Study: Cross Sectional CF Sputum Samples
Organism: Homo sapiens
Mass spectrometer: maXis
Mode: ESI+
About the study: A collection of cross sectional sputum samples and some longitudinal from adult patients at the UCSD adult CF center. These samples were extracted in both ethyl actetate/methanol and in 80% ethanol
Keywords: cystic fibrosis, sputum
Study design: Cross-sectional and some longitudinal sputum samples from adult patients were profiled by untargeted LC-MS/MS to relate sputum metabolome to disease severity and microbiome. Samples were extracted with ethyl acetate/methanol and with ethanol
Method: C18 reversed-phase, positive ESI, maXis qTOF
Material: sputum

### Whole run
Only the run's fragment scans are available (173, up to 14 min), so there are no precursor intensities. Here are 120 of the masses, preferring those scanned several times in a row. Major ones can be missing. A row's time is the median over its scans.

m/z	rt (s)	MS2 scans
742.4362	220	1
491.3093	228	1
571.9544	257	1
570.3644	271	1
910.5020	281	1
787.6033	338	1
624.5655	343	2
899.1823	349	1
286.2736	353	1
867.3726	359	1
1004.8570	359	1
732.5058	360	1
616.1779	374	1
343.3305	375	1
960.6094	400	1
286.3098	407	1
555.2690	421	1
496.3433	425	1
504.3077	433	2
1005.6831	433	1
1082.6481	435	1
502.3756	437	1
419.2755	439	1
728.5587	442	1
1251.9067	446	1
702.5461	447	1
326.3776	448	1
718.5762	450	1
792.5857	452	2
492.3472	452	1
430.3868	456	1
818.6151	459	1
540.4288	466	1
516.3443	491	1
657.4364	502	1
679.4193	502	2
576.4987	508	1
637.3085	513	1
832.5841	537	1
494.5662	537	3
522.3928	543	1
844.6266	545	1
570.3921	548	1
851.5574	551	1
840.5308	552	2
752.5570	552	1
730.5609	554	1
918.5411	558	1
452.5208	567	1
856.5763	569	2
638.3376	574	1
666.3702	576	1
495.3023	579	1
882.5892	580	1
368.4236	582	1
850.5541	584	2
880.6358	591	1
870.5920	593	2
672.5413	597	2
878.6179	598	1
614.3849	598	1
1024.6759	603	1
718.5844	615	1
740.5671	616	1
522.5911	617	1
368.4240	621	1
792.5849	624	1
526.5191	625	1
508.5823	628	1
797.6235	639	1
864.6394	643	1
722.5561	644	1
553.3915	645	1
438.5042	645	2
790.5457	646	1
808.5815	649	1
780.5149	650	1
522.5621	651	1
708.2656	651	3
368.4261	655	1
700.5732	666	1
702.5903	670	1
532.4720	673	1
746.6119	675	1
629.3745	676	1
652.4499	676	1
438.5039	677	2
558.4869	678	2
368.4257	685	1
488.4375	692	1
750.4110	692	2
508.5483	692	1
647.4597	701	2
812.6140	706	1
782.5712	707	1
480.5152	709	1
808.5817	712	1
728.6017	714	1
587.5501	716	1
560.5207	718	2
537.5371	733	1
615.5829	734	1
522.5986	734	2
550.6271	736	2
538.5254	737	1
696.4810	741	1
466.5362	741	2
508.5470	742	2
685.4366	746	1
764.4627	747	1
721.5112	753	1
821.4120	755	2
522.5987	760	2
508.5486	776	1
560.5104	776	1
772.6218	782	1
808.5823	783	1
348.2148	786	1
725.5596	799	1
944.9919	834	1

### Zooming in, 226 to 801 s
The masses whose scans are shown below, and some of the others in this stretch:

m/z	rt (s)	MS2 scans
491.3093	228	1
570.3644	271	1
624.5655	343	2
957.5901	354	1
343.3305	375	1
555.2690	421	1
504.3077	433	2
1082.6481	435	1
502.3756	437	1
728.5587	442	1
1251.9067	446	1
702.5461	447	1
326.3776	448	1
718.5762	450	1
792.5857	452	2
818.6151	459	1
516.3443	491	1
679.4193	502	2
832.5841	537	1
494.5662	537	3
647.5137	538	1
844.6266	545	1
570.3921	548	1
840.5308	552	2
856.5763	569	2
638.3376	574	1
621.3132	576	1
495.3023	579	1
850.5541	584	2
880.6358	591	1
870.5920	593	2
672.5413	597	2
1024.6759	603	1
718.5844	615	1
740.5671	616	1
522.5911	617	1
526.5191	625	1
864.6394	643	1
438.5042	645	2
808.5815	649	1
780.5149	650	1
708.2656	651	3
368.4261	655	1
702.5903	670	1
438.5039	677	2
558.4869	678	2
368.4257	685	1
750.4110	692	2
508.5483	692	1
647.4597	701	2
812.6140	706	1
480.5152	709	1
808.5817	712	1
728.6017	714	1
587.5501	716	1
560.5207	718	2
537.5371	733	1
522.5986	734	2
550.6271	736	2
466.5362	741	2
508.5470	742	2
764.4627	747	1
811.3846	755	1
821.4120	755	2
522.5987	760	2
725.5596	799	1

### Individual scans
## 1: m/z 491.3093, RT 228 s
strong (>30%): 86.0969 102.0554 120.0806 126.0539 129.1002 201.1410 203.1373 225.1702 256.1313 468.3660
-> Fragments with one fitting formula: 120.0806 C8H10N+, 102.0554 C4H8NO2+, 86.0969 C5H12N+. Possible markers: 120.0806 (phenylalanine immonium), 86.0969 (leucine or isoleucine immonium).

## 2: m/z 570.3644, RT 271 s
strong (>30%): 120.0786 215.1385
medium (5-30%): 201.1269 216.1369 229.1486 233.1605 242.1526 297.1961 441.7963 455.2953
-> No confident match or formula.

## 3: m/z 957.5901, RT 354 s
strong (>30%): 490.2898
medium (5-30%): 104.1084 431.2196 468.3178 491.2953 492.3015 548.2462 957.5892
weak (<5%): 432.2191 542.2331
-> Tentatively the lipid LPC 14:0 (C22H46NO7P, [2M+Na]+). This ion alone may not settle the call. Estimated probability 0.52.

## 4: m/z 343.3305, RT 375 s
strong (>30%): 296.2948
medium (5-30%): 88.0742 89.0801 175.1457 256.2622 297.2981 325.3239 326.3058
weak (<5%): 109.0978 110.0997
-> The ion is C20H43N2O2+. Estimated probability 0.98.
Fragment ions: 256.2622 C16H34NO+ (loss of C4H9NO); 296.2948 C19H38NO+ (loss of CH5NO); 326.3058 C20H40NO2+ (loss of NH3)

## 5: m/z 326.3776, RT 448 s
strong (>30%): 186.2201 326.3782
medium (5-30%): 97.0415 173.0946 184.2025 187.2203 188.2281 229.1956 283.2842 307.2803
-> The ion is C22H48N+.

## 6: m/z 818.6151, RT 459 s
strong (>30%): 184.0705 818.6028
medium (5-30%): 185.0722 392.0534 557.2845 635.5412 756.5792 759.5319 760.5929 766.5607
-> No annotation.

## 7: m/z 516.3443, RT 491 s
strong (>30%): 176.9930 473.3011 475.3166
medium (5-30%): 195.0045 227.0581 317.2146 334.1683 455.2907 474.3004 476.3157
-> Ion formula probably C25H52NNaO6P+. This scan alone may not settle the call. Estimated probability 0.75.
Fragment ions: 176.9930 C3H7NaO5P+; 455.2907 C23H45NaO5P+ (loss of C2H7NO); 473.3011 C23H47NaO6P+ (loss of C2H5N)

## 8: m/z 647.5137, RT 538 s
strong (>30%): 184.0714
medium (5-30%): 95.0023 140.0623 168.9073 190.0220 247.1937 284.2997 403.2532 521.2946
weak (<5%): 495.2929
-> Fragments are those of a sphingomyelin. Mass fits SM 30:1;O2, C35H71N2O6P, as [M+H]+.

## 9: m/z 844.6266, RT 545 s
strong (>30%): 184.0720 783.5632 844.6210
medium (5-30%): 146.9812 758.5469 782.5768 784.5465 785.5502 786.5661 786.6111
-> Tentatively the lipid PC O-42:8 (C50H86NO7P, [M+H]+). This scan alone may not settle the call. Estimated probability 0.60.
Fragment ions: 758.5469 C45H77NO6P+ (loss of C5H10O); 783.5632 C48H80O6P+ (loss of C2H7NO); 785.5502 C47H78O7P+ (loss of C3H9N); 786.6111 C48H85NO5P+ (loss of C2H2O2); 844.6210 C50H87NO7P+ (precursor)

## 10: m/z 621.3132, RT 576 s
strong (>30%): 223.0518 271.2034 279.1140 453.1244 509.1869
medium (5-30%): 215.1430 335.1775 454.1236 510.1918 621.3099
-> Ion C33H51O7P2+, likely [M+H]+ of C33H50O7P2; structure open. Estimated probability 0.93. Likely class: Benzene and substituted derivatives.
Fragment ions: 215.1430 C15H19O+; 223.0518 C11H12O3P+; 453.1244 C21H27O7P2+; 509.1869 C25H35O7P2+; 621.3099 C33H51O7P2+ (precursor)

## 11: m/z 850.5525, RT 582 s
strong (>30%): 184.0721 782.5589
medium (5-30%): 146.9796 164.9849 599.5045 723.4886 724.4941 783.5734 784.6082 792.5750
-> Not annotated.

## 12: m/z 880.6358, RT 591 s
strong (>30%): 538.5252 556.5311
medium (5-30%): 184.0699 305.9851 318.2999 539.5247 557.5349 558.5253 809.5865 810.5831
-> Mass differences fit C12H20O10 to 556.5311.

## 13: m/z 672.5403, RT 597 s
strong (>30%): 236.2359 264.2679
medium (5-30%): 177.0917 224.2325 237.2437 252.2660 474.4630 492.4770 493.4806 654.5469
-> [M+H]+ of HexCer 32:1;O2, C38H73NO8 (rule-based lipid annotation).
Fragment ions: 177.0917 C11H13O2+; 236.2359 C16H30N+; 264.2679 C18H34N+; 492.4770 C32H62NO2+

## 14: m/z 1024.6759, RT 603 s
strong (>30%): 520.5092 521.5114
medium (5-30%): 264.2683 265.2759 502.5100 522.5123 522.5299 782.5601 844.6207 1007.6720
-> Ion C52H98NO18+, likely [M+H]+ of C52H97NO18; structure open. Some main peaks are unassigned, so the spectrum may be mixed.

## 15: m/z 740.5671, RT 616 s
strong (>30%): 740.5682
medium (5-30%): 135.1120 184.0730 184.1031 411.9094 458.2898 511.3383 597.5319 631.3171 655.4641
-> Fragments with one fitting formula: 135.1120 C5H15N2O2+.

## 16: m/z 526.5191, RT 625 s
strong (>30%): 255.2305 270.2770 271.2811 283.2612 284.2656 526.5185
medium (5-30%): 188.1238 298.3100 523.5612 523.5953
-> Ion formula probably C33H68NO3+.

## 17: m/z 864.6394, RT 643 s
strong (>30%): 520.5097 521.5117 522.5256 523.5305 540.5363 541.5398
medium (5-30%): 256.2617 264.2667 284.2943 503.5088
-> Ion C46H90NO13+, likely [M+H]+ of C46H89NO13; structure open. Estimated probability 0.93. Likely class: Sphingolipids.
Fragment ions: 256.2617 C16H34NO+; 264.2667 C18H34N+; 284.2943 C18H38NO+; 520.5097 C34H66NO2+; 522.5256 C34H68NO2+; 540.5363 C34H70NO3+

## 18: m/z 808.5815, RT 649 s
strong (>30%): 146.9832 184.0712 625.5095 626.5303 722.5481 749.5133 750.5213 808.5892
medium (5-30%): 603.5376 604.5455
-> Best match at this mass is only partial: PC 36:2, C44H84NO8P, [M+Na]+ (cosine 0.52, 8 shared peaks).

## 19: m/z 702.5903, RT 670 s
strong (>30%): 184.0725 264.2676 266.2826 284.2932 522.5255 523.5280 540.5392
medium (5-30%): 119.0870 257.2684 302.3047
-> Mass differences fit C6H10O5 to 540.5392, C6H12O6 to 522.5255.

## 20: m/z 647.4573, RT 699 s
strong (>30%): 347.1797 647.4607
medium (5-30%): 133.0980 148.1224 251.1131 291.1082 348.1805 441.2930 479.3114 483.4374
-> Tentatively Irgafos 168, CC(C)(C)c1ccc(OP(Oc2ccc(C(C)(C)C)cc2C(C)(C)C)Oc2ccc(C(C)(C)C)cc2C(C)(C)C)c(C(C)(C)C)c1 (C42H63O3P, [M+H]+).

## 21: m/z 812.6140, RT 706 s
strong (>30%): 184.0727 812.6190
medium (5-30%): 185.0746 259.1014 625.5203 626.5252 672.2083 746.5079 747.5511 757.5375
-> phosphatidylcholine; PC 38:3; C46H86NO8P; [M+H]+.
Fragment ions: 626.5252 C37H73NO4P+; 747.5511 C44H78NO6P+•; 812.6190 C46H87NO8P+ (precursor)

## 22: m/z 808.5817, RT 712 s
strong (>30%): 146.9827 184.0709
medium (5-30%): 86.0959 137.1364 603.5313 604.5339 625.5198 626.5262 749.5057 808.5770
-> Ion formula probably C46H83NO8P+.

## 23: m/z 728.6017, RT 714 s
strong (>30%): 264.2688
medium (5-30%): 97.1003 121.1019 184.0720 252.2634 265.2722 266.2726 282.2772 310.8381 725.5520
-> Fragments are those of a hexosylceramide. Mass fits HexCer 18:1;O2/18:0, C42H81NO8, as [M+H]+.
Fragment ions: 97.1003 C7H13+; 121.1019 C9H13+; 264.2688 C18H34N+; 282.2772 C18H36NO+

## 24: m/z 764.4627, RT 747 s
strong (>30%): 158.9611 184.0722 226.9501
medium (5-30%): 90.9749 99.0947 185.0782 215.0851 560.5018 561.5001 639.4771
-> Unknown.

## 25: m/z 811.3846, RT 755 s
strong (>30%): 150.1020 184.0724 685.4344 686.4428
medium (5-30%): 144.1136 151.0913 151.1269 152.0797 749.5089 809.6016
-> Fragments with one fitting formula: 150.1020 C8H12N3+.

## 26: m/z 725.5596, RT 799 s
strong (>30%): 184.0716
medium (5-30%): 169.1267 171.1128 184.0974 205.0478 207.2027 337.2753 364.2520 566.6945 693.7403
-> Ion formula probably C41H78N2O6P+.

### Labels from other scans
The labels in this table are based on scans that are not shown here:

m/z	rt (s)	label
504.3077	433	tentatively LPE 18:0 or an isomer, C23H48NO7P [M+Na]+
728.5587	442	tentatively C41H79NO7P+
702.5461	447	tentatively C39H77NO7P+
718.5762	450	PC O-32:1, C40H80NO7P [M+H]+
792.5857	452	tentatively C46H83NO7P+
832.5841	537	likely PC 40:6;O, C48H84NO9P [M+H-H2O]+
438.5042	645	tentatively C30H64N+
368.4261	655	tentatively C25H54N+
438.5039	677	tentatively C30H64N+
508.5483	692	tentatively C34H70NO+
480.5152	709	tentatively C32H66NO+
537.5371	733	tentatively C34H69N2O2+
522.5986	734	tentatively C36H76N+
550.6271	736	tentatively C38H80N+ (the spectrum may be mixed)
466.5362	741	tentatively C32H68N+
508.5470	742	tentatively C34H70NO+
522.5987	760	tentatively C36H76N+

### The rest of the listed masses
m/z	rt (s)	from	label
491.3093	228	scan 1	unassigned
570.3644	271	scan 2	unassigned
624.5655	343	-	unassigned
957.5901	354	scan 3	tentatively LPC 14:0, C22H46NO7P [2M+Na]+
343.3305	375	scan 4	C20H43N2O2+
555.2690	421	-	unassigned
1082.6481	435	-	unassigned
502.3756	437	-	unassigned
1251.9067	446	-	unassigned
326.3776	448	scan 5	probably C22H48N+
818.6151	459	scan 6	unassigned
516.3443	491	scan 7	tentatively C25H52NNaO6P+
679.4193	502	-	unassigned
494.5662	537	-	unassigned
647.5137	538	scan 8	SM 30:1;O2, C35H71N2O6P [M+H]+
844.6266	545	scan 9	tentatively PC O-42:8, C50H86NO7P [M+H]+
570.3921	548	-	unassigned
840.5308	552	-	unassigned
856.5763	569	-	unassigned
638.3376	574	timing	probably [M+NH4]+ of the molecule that gives 621.3132 (C33H50O7P2)
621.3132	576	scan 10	probably C33H50O7P2 [M+H]+
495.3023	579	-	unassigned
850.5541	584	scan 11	unassigned
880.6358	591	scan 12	unassigned
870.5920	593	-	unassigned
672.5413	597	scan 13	HexCer 32:1;O2, C38H73NO8 [M+H]+
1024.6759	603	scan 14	probably C52H97NO18 [M+H]+ (the spectrum may be mixed)
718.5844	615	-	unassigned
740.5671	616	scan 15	unassigned
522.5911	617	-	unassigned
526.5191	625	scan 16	tentatively C33H68NO3+
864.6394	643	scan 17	probably C46H89NO13 [M+H]+
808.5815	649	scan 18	unassigned
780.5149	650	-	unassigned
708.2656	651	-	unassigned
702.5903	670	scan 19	unassigned
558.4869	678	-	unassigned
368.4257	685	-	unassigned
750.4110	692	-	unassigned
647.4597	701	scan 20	tentatively Irgafos 168, C42H63O3P [M+H]+, usually a lab contaminant
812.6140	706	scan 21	PC 38:3, C46H86NO8P [M+H]+
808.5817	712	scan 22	tentatively C46H83NO8P+
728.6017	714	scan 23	HexCer 18:1;O2/18:0, C42H81NO8 [M+H]+
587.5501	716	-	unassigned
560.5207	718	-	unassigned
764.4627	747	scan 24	unassigned
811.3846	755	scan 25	unassigned
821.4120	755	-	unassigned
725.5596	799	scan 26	tentatively C41H78N2O6P+

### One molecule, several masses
- At 576 s, 2 masses probably come from one molecule, C33H50O7P2: 621.3132 [M+H]+ and 638.3376 [M+NH4]+.